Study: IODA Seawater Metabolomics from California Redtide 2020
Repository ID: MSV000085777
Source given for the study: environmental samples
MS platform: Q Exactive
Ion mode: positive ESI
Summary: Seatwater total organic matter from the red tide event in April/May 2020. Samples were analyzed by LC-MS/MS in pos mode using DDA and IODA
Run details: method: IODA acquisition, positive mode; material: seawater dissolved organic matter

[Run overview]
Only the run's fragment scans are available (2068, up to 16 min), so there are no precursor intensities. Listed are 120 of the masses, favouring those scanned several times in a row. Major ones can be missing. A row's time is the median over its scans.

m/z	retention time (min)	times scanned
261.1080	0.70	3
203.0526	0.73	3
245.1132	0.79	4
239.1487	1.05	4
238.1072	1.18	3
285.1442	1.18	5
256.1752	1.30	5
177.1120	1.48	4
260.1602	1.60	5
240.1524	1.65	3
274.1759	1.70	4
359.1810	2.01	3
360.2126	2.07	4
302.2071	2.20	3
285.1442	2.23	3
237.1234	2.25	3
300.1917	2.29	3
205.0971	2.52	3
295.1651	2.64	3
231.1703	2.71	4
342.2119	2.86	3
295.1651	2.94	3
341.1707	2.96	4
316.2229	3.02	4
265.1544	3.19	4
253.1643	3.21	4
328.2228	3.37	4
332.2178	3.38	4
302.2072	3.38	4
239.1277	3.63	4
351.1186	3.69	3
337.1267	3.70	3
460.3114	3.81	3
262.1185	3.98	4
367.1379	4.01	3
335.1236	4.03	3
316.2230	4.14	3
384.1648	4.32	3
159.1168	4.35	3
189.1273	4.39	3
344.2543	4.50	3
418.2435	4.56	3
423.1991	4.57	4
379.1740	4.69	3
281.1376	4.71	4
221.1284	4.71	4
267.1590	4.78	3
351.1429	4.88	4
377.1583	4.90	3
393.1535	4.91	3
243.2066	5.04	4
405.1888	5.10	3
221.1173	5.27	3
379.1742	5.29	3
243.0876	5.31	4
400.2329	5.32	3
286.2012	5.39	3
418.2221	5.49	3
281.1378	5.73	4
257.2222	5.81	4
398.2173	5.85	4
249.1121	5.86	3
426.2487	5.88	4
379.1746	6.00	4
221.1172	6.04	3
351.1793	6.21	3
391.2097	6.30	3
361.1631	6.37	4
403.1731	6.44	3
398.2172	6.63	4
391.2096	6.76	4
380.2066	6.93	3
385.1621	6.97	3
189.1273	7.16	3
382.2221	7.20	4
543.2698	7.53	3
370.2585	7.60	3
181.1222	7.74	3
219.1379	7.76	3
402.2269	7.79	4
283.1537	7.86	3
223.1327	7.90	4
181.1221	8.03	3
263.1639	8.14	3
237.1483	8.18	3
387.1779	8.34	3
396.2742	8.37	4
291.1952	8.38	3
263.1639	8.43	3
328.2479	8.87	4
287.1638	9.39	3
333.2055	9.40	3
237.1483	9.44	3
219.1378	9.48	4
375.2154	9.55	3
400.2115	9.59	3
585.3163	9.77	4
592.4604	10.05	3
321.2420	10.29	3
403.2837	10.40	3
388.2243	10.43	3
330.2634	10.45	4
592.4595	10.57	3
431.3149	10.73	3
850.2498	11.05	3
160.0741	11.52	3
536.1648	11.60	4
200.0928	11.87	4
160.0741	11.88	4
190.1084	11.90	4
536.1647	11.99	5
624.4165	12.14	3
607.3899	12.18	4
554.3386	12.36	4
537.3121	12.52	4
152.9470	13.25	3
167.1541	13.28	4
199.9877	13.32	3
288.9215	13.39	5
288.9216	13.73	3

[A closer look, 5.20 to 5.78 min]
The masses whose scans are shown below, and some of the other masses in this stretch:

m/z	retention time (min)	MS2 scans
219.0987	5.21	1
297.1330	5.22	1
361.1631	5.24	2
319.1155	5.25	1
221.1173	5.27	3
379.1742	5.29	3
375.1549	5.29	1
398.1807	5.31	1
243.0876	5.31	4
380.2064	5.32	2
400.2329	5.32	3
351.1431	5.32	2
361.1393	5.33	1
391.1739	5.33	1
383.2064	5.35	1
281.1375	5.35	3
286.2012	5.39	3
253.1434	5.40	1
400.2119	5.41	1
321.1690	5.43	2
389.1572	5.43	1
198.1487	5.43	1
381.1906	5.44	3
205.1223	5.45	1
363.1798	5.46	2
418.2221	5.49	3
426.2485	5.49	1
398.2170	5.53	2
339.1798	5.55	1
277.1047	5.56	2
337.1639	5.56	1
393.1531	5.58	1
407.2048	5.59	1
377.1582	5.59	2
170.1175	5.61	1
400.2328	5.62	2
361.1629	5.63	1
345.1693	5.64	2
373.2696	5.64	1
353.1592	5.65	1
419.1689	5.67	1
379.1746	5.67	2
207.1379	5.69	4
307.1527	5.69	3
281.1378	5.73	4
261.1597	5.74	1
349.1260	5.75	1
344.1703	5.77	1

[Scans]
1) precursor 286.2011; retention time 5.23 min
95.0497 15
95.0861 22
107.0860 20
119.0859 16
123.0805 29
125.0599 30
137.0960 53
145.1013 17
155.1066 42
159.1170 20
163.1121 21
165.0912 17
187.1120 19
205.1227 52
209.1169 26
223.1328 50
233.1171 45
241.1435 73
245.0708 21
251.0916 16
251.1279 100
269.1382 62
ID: Tentative composition C15H28NO4+. Estimated probability 0.59.
Peak assignments: 241.1435 = C13H21O4+ (loss of C2H7N); 223.1328 = C13H19O3+; 209.1169 = C12H17O3+; 205.1227 = C13H17O2+; 187.1120 = C13H15O+; 159.1170 = C12H15+; 155.1066 = C9H15O2+; 137.0960 = C9H13O+; 125.0599 = C7H9O2+; 123.0805 = C8H11O+; 119.0859 = C9H11+; 107.0860 = C8H11+; 95.0861 = C7H11+; 95.0497 = C6H7O+

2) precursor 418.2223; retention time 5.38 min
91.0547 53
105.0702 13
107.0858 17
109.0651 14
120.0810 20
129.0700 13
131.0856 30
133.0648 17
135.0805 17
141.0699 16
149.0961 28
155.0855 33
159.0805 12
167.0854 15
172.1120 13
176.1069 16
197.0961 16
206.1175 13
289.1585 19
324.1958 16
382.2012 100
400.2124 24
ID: Ion formula C23H32NO6+; adduct and structure open. Estimated probability 0.99.
Peak assignments: 400.2124 = C23H30NO5+ (loss of H2O); 382.2012 = C23H28NO4+ (loss of 2 H2O); 324.1958 = C21H26NO2+ (loss of C2H6O4); 289.1585 = C21H21O+; 206.1175 = C12H16NO2+; 197.0961 = C14H13O+; 176.1069 = C11H14NO+; 172.1120 = C12H14N+; 167.0854 = C13H11+; 159.0805 = C11H11O+; 155.0855 = C12H11+; 149.0961 = C10H13O+; 141.0699 = C11H9+; 133.0648 = C9H9O+; 129.0700 = C10H9+; 120.0810 = C8H10N+; 109.0651 = C7H9O+; 107.0858 = C8H11+; 105.0702 = C8H9+; 91.0547 = C7H7+

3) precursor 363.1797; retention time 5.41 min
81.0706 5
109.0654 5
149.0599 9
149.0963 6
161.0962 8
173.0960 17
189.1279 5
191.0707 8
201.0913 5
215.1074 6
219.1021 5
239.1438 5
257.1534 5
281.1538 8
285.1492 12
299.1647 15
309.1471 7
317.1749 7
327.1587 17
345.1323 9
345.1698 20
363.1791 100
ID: Ion formula C20H27O6+; adduct and structure open. Estimated probability 1.00.
Peak assignments: 363.1791 = C20H27O6+ (precursor); 345.1698 = C20H25O5+ (loss of H2O); 327.1587 = C20H23O4+ (loss of 2 H2O); 317.1749 = C19H25O4+ (loss of CH2O2); 299.1647 = C19H23O3+ (loss of CH2O2 + H2O); 285.1492 = C18H21O3+ (loss of C2H6O3); 281.1538 = C19H21O2+; 257.1534 = C17H21O2+; 239.1438 = C17H19O+; 219.1021 = C13H15O3+; 215.1074 = C14H15O2+; 201.0913 = C13H13O2+; 191.0707 = C11H11O3+; 189.1279 = C13H17O+; 173.0960 = C12H13O+; 161.0962 = C11H13O+; 149.0963 = C10H13O+; 149.0599 = C9H9O2+; 109.0654 = C7H9O+; 81.0706 = C6H9+

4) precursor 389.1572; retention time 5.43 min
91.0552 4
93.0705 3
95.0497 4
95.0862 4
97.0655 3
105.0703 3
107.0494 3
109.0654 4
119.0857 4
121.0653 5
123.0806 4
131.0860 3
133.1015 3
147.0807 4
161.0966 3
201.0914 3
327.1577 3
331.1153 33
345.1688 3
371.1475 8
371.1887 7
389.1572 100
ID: Tentative composition C19H26NaO7+. Estimated probability 0.81.
Peak assignments: 389.1572 = C19H26NaO7+ (precursor); 371.1475 = C19H24NaO6+ (loss of H2O); 345.1688 = C18H26NaO5+ (loss of CO2); 331.1153 = C16H20NaO6+ (loss of C3H6O); 327.1577 = C18H24NaO4+ (loss of CH2O3); 201.0914 = C13H13O2+; 161.0966 = C11H13O+; 147.0807 = C10H11O+; 123.0806 = C8H11O+; 121.0653 = C8H9O+; 119.0857 = C9H11+; 109.0654 = C7H9O+; 107.0494 = C7H7O+; 105.0703 = C8H9+; 97.0655 = C6H9O+; 95.0862 = C7H11+; 95.0497 = C6H7O+; 93.0705 = C7H9+; 91.0552 = C7H7+

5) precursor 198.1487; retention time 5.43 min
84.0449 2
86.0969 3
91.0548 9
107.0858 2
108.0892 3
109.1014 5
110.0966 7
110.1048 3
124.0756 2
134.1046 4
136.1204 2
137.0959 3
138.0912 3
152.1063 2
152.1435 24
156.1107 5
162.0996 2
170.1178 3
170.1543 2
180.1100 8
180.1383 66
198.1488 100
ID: Ion formula C11H20NO2+; adduct and structure open. Estimated probability 0.98.
Peak assignments: 198.1488 = C11H20NO2+ (precursor); 180.1383 = C11H18NO+ (loss of H2O); 152.1435 = C10H18N+ (loss of CH2O2); 138.0912 = C8H12NO+ (loss of C3H8O); 137.0959 = C9H13O+ (loss of C2H7NO); 110.0966 = C7H12N+ (loss of C4H8O2); 109.1014 = C8H13+ (loss of C3H7NO2); 91.0548 = C7H7+; 86.0969 = C5H12N+

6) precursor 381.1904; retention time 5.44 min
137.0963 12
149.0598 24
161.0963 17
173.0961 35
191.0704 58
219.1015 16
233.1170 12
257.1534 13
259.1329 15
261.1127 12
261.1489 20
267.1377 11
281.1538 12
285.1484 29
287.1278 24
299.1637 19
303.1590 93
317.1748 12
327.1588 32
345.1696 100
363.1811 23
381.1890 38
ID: C20H29O7+; most likely C20H28O7 as [M+H]+. No structure assigned. Estimated probability 0.95.
Peak assignments: 381.1890 = C20H29O7+ (precursor); 363.1811 = C20H27O6+ (loss of H2O); 345.1696 = C20H25O5+ (loss of 2 H2O); 327.1588 = C20H23O4+ (loss of 3 H2O); 317.1748 = C19H25O4+ (loss of CH2O2 + H2O); 303.1590 = C18H23O4+ (loss of C2H6O3); 299.1637 = C19H23O3+; 287.1278 = C17H19O4+; 285.1484 = C18H21O3+; 281.1538 = C19H21O2+; 267.1377 = C18H19O2+; 261.1489 = C16H21O3+; 261.1127 = C15H17O4+; 259.1329 = C16H19O3+; 257.1534 = C17H21O2+; 233.1170 = C14H17O3+; 219.1015 = C13H15O3+; 191.0704 = C11H11O3+; 173.0961 = C12H13O+; 161.0963 = C11H13O+; 149.0598 = C9H9O2+; 137.0963 = C9H13O+

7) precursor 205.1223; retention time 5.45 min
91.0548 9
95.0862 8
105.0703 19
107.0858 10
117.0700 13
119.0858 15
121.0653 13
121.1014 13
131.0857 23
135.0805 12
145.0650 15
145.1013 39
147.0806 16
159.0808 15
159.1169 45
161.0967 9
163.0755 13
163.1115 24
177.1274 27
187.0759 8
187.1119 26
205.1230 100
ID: Ion formula C13H17O2+; adduct and structure open. Estimated probability 1.00.
Peak assignments: 205.1230 = C13H17O2+ (precursor); 187.1119 = C13H15O+ (loss of H2O); 177.1274 = C12H17O+ (loss of CO); 163.1115 = C11H15O+ (loss of C2H2O); 163.0755 = C10H11O2+ (loss of C3H6); 161.0967 = C11H13O+ (loss of C2H4O); 159.1169 = C12H15+ (loss of CH2O2); 159.0808 = C11H11O+ (loss of C2H6O); 147.0806 = C10H11O+ (loss of C3H6O); 145.0650 = C10H9O+ (loss of C3H8O); 121.0653 = C8H9O+ (loss of C5H8O); 119.0858 = C9H11+ (loss of C4H6O2); 117.0700 = C9H9+ (loss of C4H8O2); 107.0858 = C8H11+ (loss of C5H6O2); 105.0703 = C8H9+; 95.0862 = C7H11+; 91.0548 = C7H7+

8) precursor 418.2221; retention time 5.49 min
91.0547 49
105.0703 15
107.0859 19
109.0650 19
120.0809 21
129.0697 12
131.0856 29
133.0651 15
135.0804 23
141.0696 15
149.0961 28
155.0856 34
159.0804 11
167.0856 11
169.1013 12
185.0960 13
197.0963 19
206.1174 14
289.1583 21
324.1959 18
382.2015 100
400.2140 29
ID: Ion formula C23H32NO6+; adduct and structure open. Estimated probability 0.99.
Peak assignments: 382.2015 = C23H28NO4+ (loss of 2 H2O); 324.1959 = C21H26NO2+ (loss of C2H6O4); 289.1583 = C21H21O+; 206.1174 = C12H16NO2+; 197.0963 = C14H13O+; 185.0960 = C13H13O+; 169.1013 = C13H13+; 167.0856 = C13H11+; 159.0804 = C11H11O+; 155.0856 = C12H11+; 149.0961 = C10H13O+; 141.0696 = C11H9+; 133.0651 = C9H9O+; 129.0697 = C10H9+; 120.0809 = C8H10N+; 109.0650 = C7H9O+; 107.0859 = C8H11+; 105.0703 = C8H9+; 91.0547 = C7H7+

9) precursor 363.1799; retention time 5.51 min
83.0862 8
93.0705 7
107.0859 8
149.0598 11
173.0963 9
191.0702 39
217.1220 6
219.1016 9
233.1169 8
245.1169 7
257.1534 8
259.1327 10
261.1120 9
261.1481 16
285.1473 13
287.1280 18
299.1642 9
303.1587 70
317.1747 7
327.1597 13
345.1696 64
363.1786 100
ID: Ion formula C20H27O6+; adduct and structure open. Estimated probability 1.00.
Peak assignments: 363.1786 = C20H27O6+ (precursor); 345.1696 = C20H25O5+ (loss of H2O); 327.1597 = C20H23O4+ (loss of 2 H2O); 317.1747 = C19H25O4+ (loss of CH2O2); 303.1587 = C18H23O4+ (loss of C2H4O2); 299.1642 = C19H23O3+ (loss of CH2O2 + H2O); 287.1280 = C17H19O4+ (loss of C3H8O2); 261.1481 = C16H21O3+; 261.1120 = C15H17O4+; 259.1327 = C16H19O3+; 257.1534 = C17H21O2+; 245.1169 = C15H17O3+; 233.1169 = C14H17O3+; 219.1016 = C13H15O3+; 217.1220 = C14H17O2+; 191.0702 = C11H11O3+; 173.0963 = C12H13O+; 149.0598 = C9H9O2+; 107.0859 = C8H11+; 93.0705 = C7H9+; 83.0862 = C6H11+

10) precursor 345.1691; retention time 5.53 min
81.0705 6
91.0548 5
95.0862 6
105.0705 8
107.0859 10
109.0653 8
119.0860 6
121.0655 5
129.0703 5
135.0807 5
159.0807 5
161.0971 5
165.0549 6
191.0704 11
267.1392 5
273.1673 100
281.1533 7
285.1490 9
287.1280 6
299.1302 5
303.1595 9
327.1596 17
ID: Tentative composition C20H25O5+.

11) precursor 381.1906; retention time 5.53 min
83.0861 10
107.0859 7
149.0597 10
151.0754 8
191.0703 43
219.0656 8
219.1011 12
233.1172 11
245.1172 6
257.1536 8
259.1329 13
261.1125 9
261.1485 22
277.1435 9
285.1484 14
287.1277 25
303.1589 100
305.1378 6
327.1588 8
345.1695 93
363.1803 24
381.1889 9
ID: C20H29O7+; most likely C20H28O7 as [M+H]+. No structure assigned. Estimated probability 0.98.
Peak assignments: 381.1889 = C20H29O7+ (precursor); 363.1803 = C20H27O6+ (loss of H2O); 345.1695 = C20H25O5+ (loss of 2 H2O); 327.1588 = C20H23O4+ (loss of 3 H2O); 305.1378 = C17H21O5+ (loss of C3H8O2); 303.1589 = C18H23O4+ (loss of C2H6O3); 287.1277 = C17H19O4+; 285.1484 = C18H21O3+; 277.1435 = C16H21O4+; 261.1485 = C16H21O3+; 261.1125 = C15H17O4+; 259.1329 = C16H19O3+; 257.1536 = C17H21O2+; 245.1172 = C15H17O3+; 233.1172 = C14H17O3+; 219.1011 = C13H15O3+; 219.0656 = C12H11O4+; 191.0703 = C11H11O3+; 151.0754 = C9H11O2+; 149.0597 = C9H9O2+; 107.0859 = C8H11+; 83.0861 = C6H11+

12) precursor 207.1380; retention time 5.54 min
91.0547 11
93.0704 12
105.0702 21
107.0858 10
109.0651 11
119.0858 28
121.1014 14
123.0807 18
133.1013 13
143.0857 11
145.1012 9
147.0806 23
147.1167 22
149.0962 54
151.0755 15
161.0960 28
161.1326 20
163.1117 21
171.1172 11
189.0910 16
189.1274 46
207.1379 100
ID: Ion formula C13H19O2+; adduct and structure open. Estimated probability 1.00.
Peak assignments: 207.1379 = C13H19O2+ (precursor); 189.1274 = C13H17O+ (loss of H2O); 171.1172 = C13H15+ (loss of 2 H2O); 163.1117 = C11H15O+ (loss of C2H4O); 161.1326 = C12H17+ (loss of CH2O2); 161.0960 = C11H13O+ (loss of C2H6O); 151.0755 = C9H11O2+ (loss of C4H8); 149.0962 = C10H13O+ (loss of C3H6O); 147.1167 = C11H15+ (loss of C2H4O2); 147.0806 = C10H11O+ (loss of C3H8O); 143.0857 = C11H11+; 123.0807 = C8H11O+ (loss of C5H8O); 119.0858 = C9H11+ (loss of C4H8O2); 109.0651 = C7H9O+ (loss of C6H10O); 107.0858 = C8H11+; 105.0702 = C8H9+; 93.0704 = C7H9+; 91.0547 = C7H7+

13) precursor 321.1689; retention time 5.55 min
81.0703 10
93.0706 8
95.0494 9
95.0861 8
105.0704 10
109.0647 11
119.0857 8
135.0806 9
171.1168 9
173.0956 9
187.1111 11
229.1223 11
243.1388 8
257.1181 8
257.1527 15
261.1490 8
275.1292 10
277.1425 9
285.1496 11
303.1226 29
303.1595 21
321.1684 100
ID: C18H25O5+; most likely C18H24O5 as [M+H]+. No structure assigned. Estimated probability 0.86.
Peak assignments: 321.1684 = C18H25O5+ (precursor); 303.1595 = C18H23O4+ (loss of H2O); 285.1496 = C18H21O3+ (loss of 2 H2O); 275.1292 = C16H19O4+ (loss of C2H6O); 261.1490 = C16H21O3+ (loss of C2H4O2); 257.1181 = C16H17O3+; 243.1388 = C16H19O2+ (loss of C2H6O3); 229.1223 = C15H17O2+ (loss of C3H8O3); 187.1111 = C13H15O+; 173.0956 = C12H13O+; 171.1168 = C13H15+; 119.0857 = C9H11+; 109.0647 = C7H9O+; 105.0704 = C8H9+; 95.0861 = C7H11+; 95.0494 = C6H7O+; 93.0706 = C7H9+; 81.0703 = C6H9+

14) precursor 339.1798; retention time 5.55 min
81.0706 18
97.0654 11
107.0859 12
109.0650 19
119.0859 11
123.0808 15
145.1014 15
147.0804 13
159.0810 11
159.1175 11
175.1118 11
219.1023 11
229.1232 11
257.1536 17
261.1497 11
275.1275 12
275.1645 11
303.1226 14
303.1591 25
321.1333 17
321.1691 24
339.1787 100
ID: C18H27O6+; most likely C18H26O6 as [M+H]+. No structure assigned. Estimated probability 0.84.
Peak assignments: 339.1787 = C18H27O6+ (precursor); 321.1691 = C18H25O5+ (loss of H2O); 303.1591 = C18H23O4+ (loss of 2 H2O); 275.1645 = C17H23O3+ (loss of CH2O2 + H2O); 275.1275 = C16H19O4+; 261.1497 = C16H21O3+ (loss of C2H6O3); 257.1536 = C17H21O2+; 229.1232 = C15H17O2+; 219.1023 = C13H15O3+; 175.1118 = C12H15O+; 159.1175 = C12H15+; 159.0810 = C11H11O+; 147.0804 = C10H11O+; 123.0808 = C8H11O+; 119.0859 = C9H11+; 109.0650 = C7H9O+; 107.0859 = C8H11+; 97.0654 = C6H9O+; 81.0706 = C6H9+

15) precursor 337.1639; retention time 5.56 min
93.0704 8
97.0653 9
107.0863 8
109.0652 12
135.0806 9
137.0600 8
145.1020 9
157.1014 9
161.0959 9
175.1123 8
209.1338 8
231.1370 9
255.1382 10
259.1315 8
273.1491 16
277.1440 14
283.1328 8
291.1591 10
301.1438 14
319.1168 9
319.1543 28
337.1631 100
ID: C18H25O6+; most likely C18H24O6 as [M+H]+. No structure assigned. Estimated probability 0.88.
Peak assignments: 337.1631 = C18H25O6+ (precursor); 319.1543 = C18H23O5+ (loss of H2O); 301.1438 = C18H21O4+ (loss of 2 H2O); 291.1591 = C17H23O4+ (loss of CH2O2); 283.1328 = C18H19O3+ (loss of 3 H2O); 277.1440 = C16H21O4+ (loss of C2H4O2); 273.1491 = C17H21O3+ (loss of CH2O2 + H2O); 255.1382 = C17H19O2+; 175.1123 = C12H15O+; 161.0959 = C11H13O+; 157.1014 = C12H13+; 137.0600 = C8H9O2+; 109.0652 = C7H9O+; 107.0863 = C8H11+; 97.0653 = C6H9O+; 93.0704 = C7H9+

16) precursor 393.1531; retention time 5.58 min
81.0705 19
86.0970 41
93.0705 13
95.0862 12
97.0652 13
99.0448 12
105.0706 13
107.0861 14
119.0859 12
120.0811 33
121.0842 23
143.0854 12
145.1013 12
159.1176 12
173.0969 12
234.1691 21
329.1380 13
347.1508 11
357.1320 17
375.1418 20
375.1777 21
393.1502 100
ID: Precursor loses 2 H2O to 357.1320, CH2O2 + H2O to 329.1380. Small ions: 159.1176 C12H15+, 143.0854 C11H11+, 120.0811 C8H10N+, 119.0859 C9H11+, 107.0861 C8H11+, 97.0652 C6H9O+, 95.0862 C7H11+, 93.0705 C7H9+, 86.0970 C5H12N+, 81.0705 C6H9+. Commonly read as 120.0811 (phenylalanine immonium), 86.0970 (leucine or isoleucine immonium), though other structures fit.

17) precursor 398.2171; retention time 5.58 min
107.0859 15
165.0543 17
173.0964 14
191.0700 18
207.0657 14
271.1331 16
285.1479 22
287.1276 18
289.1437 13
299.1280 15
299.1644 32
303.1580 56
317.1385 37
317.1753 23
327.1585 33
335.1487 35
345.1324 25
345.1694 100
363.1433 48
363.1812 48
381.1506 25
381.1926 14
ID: C20H32NO7+; most likely C20H28O7 as [M+NH4]+. No structure assigned. Estimated probability 0.92.
Peak assignments: 381.1926 = C20H29O7+ (loss of NH3); 363.1812 = C20H27O6+ (loss of H2O + NH3); 345.1694 = C20H25O5+ (loss of 2 H2O + NH3); 335.1487 = C18H23O6+; 327.1585 = C20H23O4+; 317.1753 = C19H25O4+; 317.1385 = C18H21O5+; 299.1644 = C19H23O3+; 299.1280 = C18H19O4+; 289.1437 = C17H21O4+; 287.1276 = C17H19O4+; 285.1479 = C18H21O3+; 271.1331 = C17H19O3+; 207.0657 = C11H11O4+; 191.0700 = C11H11O3+; 173.0964 = C12H13O+; 165.0543 = C9H9O3+; 107.0859 = C8H11+

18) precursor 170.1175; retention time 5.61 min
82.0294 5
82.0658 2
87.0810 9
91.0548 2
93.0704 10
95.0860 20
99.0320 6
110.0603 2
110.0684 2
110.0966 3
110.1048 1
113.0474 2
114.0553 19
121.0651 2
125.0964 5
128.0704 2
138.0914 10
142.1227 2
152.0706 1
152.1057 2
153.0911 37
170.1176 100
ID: C9H16NO2+; most likely C9H15NO2 as [M+H]+. No structure assigned. Estimated probability 0.81.
Peak assignments: 170.1176 = C9H16NO2+ (precursor); 153.0911 = C9H13O2+ (loss of NH3); 142.1227 = C8H16NO+ (loss of CO); 138.0914 = C8H12NO+ (loss of CH4O); 128.0704 = C6H10NO2+ (loss of C3H6); 125.0964 = C8H13O+ (loss of CH3NO); 121.0651 = C8H9O+; 114.0553 = C5H8NO2+ (loss of C4H8); 110.0966 = C7H12N+ (loss of C2H4O2); 110.0603 = C6H8NO+ (loss of C3H8O); 95.0860 = C7H11+ (loss of C2H5NO2); 93.0704 = C7H9+ (loss of C2H7NO2); 91.0548 = C7H7+; 87.0810 = C5H11O+ (loss of C4H5NO); 82.0658 = C5H8N+ (loss of C4H8O2); 82.0294 = C4H4NO+ (loss of C5H12O)

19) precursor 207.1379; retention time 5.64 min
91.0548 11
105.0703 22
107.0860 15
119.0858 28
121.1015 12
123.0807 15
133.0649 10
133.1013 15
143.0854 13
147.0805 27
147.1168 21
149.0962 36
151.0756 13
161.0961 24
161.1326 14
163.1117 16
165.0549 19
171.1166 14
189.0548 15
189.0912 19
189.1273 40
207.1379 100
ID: C13H19O2+; most likely C13H18O2 as [M+H]+. No structure assigned. Estimated probability 0.77.
Structure candidates for C13H18O2 [M+H]+, most likely first: 4-Oxo-b-ionone, CC(=O)C=CC1=C(C)C(=O)CCC1(C)C: 7%; CC1=CCC2(O1)C(C)=CC(=O)CC2(C)C: 6%; 3,5,5-trimethyl-4-[(E)-3-oxobut-1-enyl]cyclohex-3-en-1-one, CC(=O)C=CC1=C(C)CC(=O)CC1(C)C: 5%; something else: 82%
Peak assignments: 207.1379 = C13H19O2+ (precursor); 189.1273 = C13H17O+ (loss of H2O); 171.1166 = C13H15+ (loss of 2 H2O); 163.1117 = C11H15O+ (loss of C2H4O); 161.1326 = C12H17+ (loss of CH2O2); 161.0961 = C11H13O+ (loss of C2H6O); 151.0756 = C9H11O2+ (loss of C4H8); 149.0962 = C10H13O+ (loss of C3H6O); 147.1168 = C11H15+ (loss of C2H4O2); 147.0805 = C10H11O+ (loss of C3H8O); 143.0854 = C11H11+; 133.0649 = C9H9O+ (loss of C4H10O); 123.0807 = C8H11O+ (loss of C5H8O); 119.0858 = C9H11+ (loss of C4H8O2); 107.0860 = C8H11+; 105.0703 = C8H9+; 91.0548 = C7H7+

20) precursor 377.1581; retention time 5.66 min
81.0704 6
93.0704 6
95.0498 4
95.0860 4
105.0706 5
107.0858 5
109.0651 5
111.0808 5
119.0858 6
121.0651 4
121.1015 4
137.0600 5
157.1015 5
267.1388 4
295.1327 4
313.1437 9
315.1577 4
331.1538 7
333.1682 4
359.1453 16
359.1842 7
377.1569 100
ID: Precursor loses CO2 to 333.1682, CH2O2 to 331.1538, CH2O2 + H2O to 313.1437. Small ions: 157.1015 C12H13+, 137.0600 C8H9O2+, 121.0651 C8H9O+, 119.0858 C9H11+, 111.0808 C7H11O+, 109.0651 C7H9O+, 107.0858 C8H11+, 105.0706 C8H9+, 95.0860 C7H11+, 95.0498 C6H7O+, 93.0704 C7H9+, 81.0704 C6H9+.

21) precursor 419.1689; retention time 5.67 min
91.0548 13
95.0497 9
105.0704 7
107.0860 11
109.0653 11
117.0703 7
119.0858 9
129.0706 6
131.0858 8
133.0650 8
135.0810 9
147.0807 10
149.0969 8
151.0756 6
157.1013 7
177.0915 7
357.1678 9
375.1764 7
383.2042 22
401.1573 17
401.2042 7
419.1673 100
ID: Small ions: 157.1013 C12H13+, 129.0706 C10H9+, 119.0858 C9H11+, 117.0703 C9H9+, 109.0653 C7H9O+, 107.0860 C8H11+, 105.0704 C8H9+, 95.0497 C6H7O+, 91.0548 C7H7+. Commonly read as 91.0548 (benzyl or tropylium), though other structures fit.

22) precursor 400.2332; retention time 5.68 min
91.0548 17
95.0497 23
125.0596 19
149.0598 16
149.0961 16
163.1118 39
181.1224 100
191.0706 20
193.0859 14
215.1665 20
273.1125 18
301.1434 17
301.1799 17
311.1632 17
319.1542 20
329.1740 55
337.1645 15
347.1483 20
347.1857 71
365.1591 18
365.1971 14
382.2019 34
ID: C20H34NO7+; most likely C20H30O7 as [M+NH4]+. No structure assigned. Estimated probability 0.94.
Peak assignments: 365.1971 = C20H29O6+ (loss of H2O + NH3); 347.1857 = C20H27O5+ (loss of 2 H2O + NH3); 337.1645 = C18H25O6+; 329.1740 = C20H25O4+; 319.1542 = C18H23O5+; 301.1799 = C19H25O3+; 301.1434 = C18H21O4+; 215.1665 = C15H21N+•; 193.0859 = C11H13O3+; 191.0706 = C11H11O3+; 181.1224 = C11H17O2+; 163.1118 = C11H15O+; 149.0961 = C10H13O+; 149.0598 = C9H9O2+; 125.0596 = C7H9O2+; 95.0497 = C6H7O+; 91.0548 = C7H7+

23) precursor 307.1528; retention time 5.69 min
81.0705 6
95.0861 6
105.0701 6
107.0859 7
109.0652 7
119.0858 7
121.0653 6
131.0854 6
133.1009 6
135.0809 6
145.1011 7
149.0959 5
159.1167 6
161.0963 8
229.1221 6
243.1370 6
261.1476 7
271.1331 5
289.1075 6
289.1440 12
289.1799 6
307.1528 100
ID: Ion formula C17H23O5+; adduct and structure open. Estimated probability 1.00.
Structure candidates for C17H22O5 [M+H]+, most likely first: Tenulin, CC1CC2OC(=O)C3(C)C2C(OC3(C)O)C2(C)C(=O)C=CC12: 39%; Arnicolide A, CC(=O)OC1C2C(CC(C)C3C=CC(=O)C31C)OC(=O)C2C: 3%; something else: 58%
Peak assignments: 307.1528 = C17H23O5+ (precursor); 289.1440 = C17H21O4+ (loss of H2O); 271.1331 = C17H19O3+ (loss of 2 H2O); 229.1221 = C15H17O2+ (loss of C2H6O3); 161.0963 = C11H13O+; 159.1167 = C12H15+; 149.0959 = C10H13O+; 121.0653 = C8H9O+; 119.0858 = C9H11+; 109.0652 = C7H9O+; 107.0859 = C8H11+; 105.0701 = C8H9+; 95.0861 = C7H11+; 81.0705 = C6H9+

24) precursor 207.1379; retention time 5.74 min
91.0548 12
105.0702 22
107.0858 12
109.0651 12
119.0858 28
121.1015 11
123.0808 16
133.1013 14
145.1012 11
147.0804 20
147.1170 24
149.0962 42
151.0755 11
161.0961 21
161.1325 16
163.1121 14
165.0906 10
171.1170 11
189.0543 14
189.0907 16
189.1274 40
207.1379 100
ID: Ion formula C13H19O2+; adduct and structure open. Estimated probability 1.00.
Peak assignments: 207.1379 = C13H19O2+ (precursor); 189.1274 = C13H17O+ (loss of H2O); 171.1170 = C13H15+ (loss of 2 H2O); 165.0906 = C10H13O2+ (loss of C3H6); 163.1121 = C11H15O+ (loss of C2H4O); 161.1325 = C12H17+ (loss of CH2O2); 161.0961 = C11H13O+ (loss of C2H6O); 151.0755 = C9H11O2+ (loss of C4H8); 149.0962 = C10H13O+ (loss of C3H6O); 147.1170 = C11H15+ (loss of C2H4O2); 147.0804 = C10H11O+ (loss of C3H8O); 123.0808 = C8H11O+ (loss of C5H8O); 119.0858 = C9H11+ (loss of C4H8O2); 109.0651 = C7H9O+ (loss of C6H10O); 107.0858 = C8H11+; 105.0702 = C8H9+; 91.0548 = C7H7+

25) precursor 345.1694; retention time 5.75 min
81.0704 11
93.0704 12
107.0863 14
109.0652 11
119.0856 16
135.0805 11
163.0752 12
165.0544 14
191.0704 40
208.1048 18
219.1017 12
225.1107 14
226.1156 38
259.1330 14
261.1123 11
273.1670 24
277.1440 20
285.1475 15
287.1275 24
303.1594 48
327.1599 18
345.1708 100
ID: Ion formula C20H25O5+; adduct and structure open. Estimated probability 0.99.
Peak assignments: 345.1708 = C20H25O5+ (precursor); 327.1599 = C20H23O4+ (loss of H2O); 303.1594 = C18H23O4+ (loss of C2H2O); 287.1275 = C17H19O4+ (loss of C3H6O); 277.1440 = C16H21O4+ (loss of C4H4O); 261.1123 = C15H17O4+ (loss of C5H8O); 259.1330 = C16H19O3+ (loss of C4H6O2); 219.1017 = C13H15O3+; 191.0704 = C11H11O3+; 165.0544 = C9H9O3+; 163.0752 = C10H11O2+; 119.0856 = C9H11+; 109.0652 = C7H9O+; 107.0863 = C8H11+; 93.0704 = C7H9+; 81.0704 = C6H9+

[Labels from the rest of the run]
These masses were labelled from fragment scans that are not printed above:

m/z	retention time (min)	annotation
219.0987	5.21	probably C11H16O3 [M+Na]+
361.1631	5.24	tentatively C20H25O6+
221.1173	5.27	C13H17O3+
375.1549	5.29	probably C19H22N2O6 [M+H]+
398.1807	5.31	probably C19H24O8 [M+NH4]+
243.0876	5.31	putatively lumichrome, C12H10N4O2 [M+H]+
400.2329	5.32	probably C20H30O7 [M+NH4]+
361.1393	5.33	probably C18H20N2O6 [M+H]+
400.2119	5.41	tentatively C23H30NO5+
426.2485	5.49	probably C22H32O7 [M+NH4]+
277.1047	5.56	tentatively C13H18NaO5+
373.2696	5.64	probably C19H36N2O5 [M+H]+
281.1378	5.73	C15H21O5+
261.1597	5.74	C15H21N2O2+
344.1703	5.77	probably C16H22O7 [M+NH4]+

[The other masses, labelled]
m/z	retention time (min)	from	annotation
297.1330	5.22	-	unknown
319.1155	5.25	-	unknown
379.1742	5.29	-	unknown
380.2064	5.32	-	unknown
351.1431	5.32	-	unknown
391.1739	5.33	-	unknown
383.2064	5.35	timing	probably [M+H]+ of the molecule that gives 400.2329 (C20H30O7)
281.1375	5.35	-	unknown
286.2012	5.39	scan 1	tentatively C15H28NO4+
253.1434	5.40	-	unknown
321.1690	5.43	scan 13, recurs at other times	probably C18H24O5 [M+H]+ (perhaps background, or a peak's tail)
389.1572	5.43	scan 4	tentatively C19H26NaO7+
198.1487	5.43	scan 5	C11H20NO2+
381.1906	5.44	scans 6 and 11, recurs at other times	probably C20H28O7 [M+H]+ (perhaps background, or a peak's tail)
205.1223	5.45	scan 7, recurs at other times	C13H17O2+ (perhaps background, or a peak's tail)
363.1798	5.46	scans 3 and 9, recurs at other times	C20H27O6+ (perhaps background, or a peak's tail)
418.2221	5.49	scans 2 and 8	C23H32NO6+
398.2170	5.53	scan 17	probably C20H28O7 [M+NH4]+
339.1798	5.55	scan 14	probably C18H26O6 [M+H]+
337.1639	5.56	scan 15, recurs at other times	probably C18H24O6 [M+H]+ (perhaps background, or a peak's tail)
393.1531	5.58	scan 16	unknown
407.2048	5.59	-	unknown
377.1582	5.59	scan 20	unknown
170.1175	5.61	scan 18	probably C9H15NO2 [M+H]+
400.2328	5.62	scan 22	probably C20H30O7 [M+NH4]+
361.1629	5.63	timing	probably [M+Na]+ of the molecule that gives 339.1798 (C18H26O6)
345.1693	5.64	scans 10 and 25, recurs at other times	tentatively C20H25O5+ (perhaps background, or a peak's tail)
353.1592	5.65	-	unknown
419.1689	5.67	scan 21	unknown
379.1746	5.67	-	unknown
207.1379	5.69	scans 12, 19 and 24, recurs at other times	probably C13H18O2 [M+H]+ (perhaps background, or a peak's tail)
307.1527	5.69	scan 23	C17H23O5+
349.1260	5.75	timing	probably [M+Na]+ of the molecule that gives 344.1703 (C16H22O7)

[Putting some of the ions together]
- At 5.32 min, 2 masses probably come from one molecule, C20H30O7: 400.2329 [M+NH4]+ and 383.2064 [M+H]+.
- At 5.55 min, 2 masses probably come from one molecule, C18H26O6: 339.1798 [M+H]+ and 361.1629 [M+Na]+.
- At 5.77 min, 2 masses probably come from one molecule, C16H22O7: 344.1703 [M+NH4]+ and 349.1260 [M+Na]+.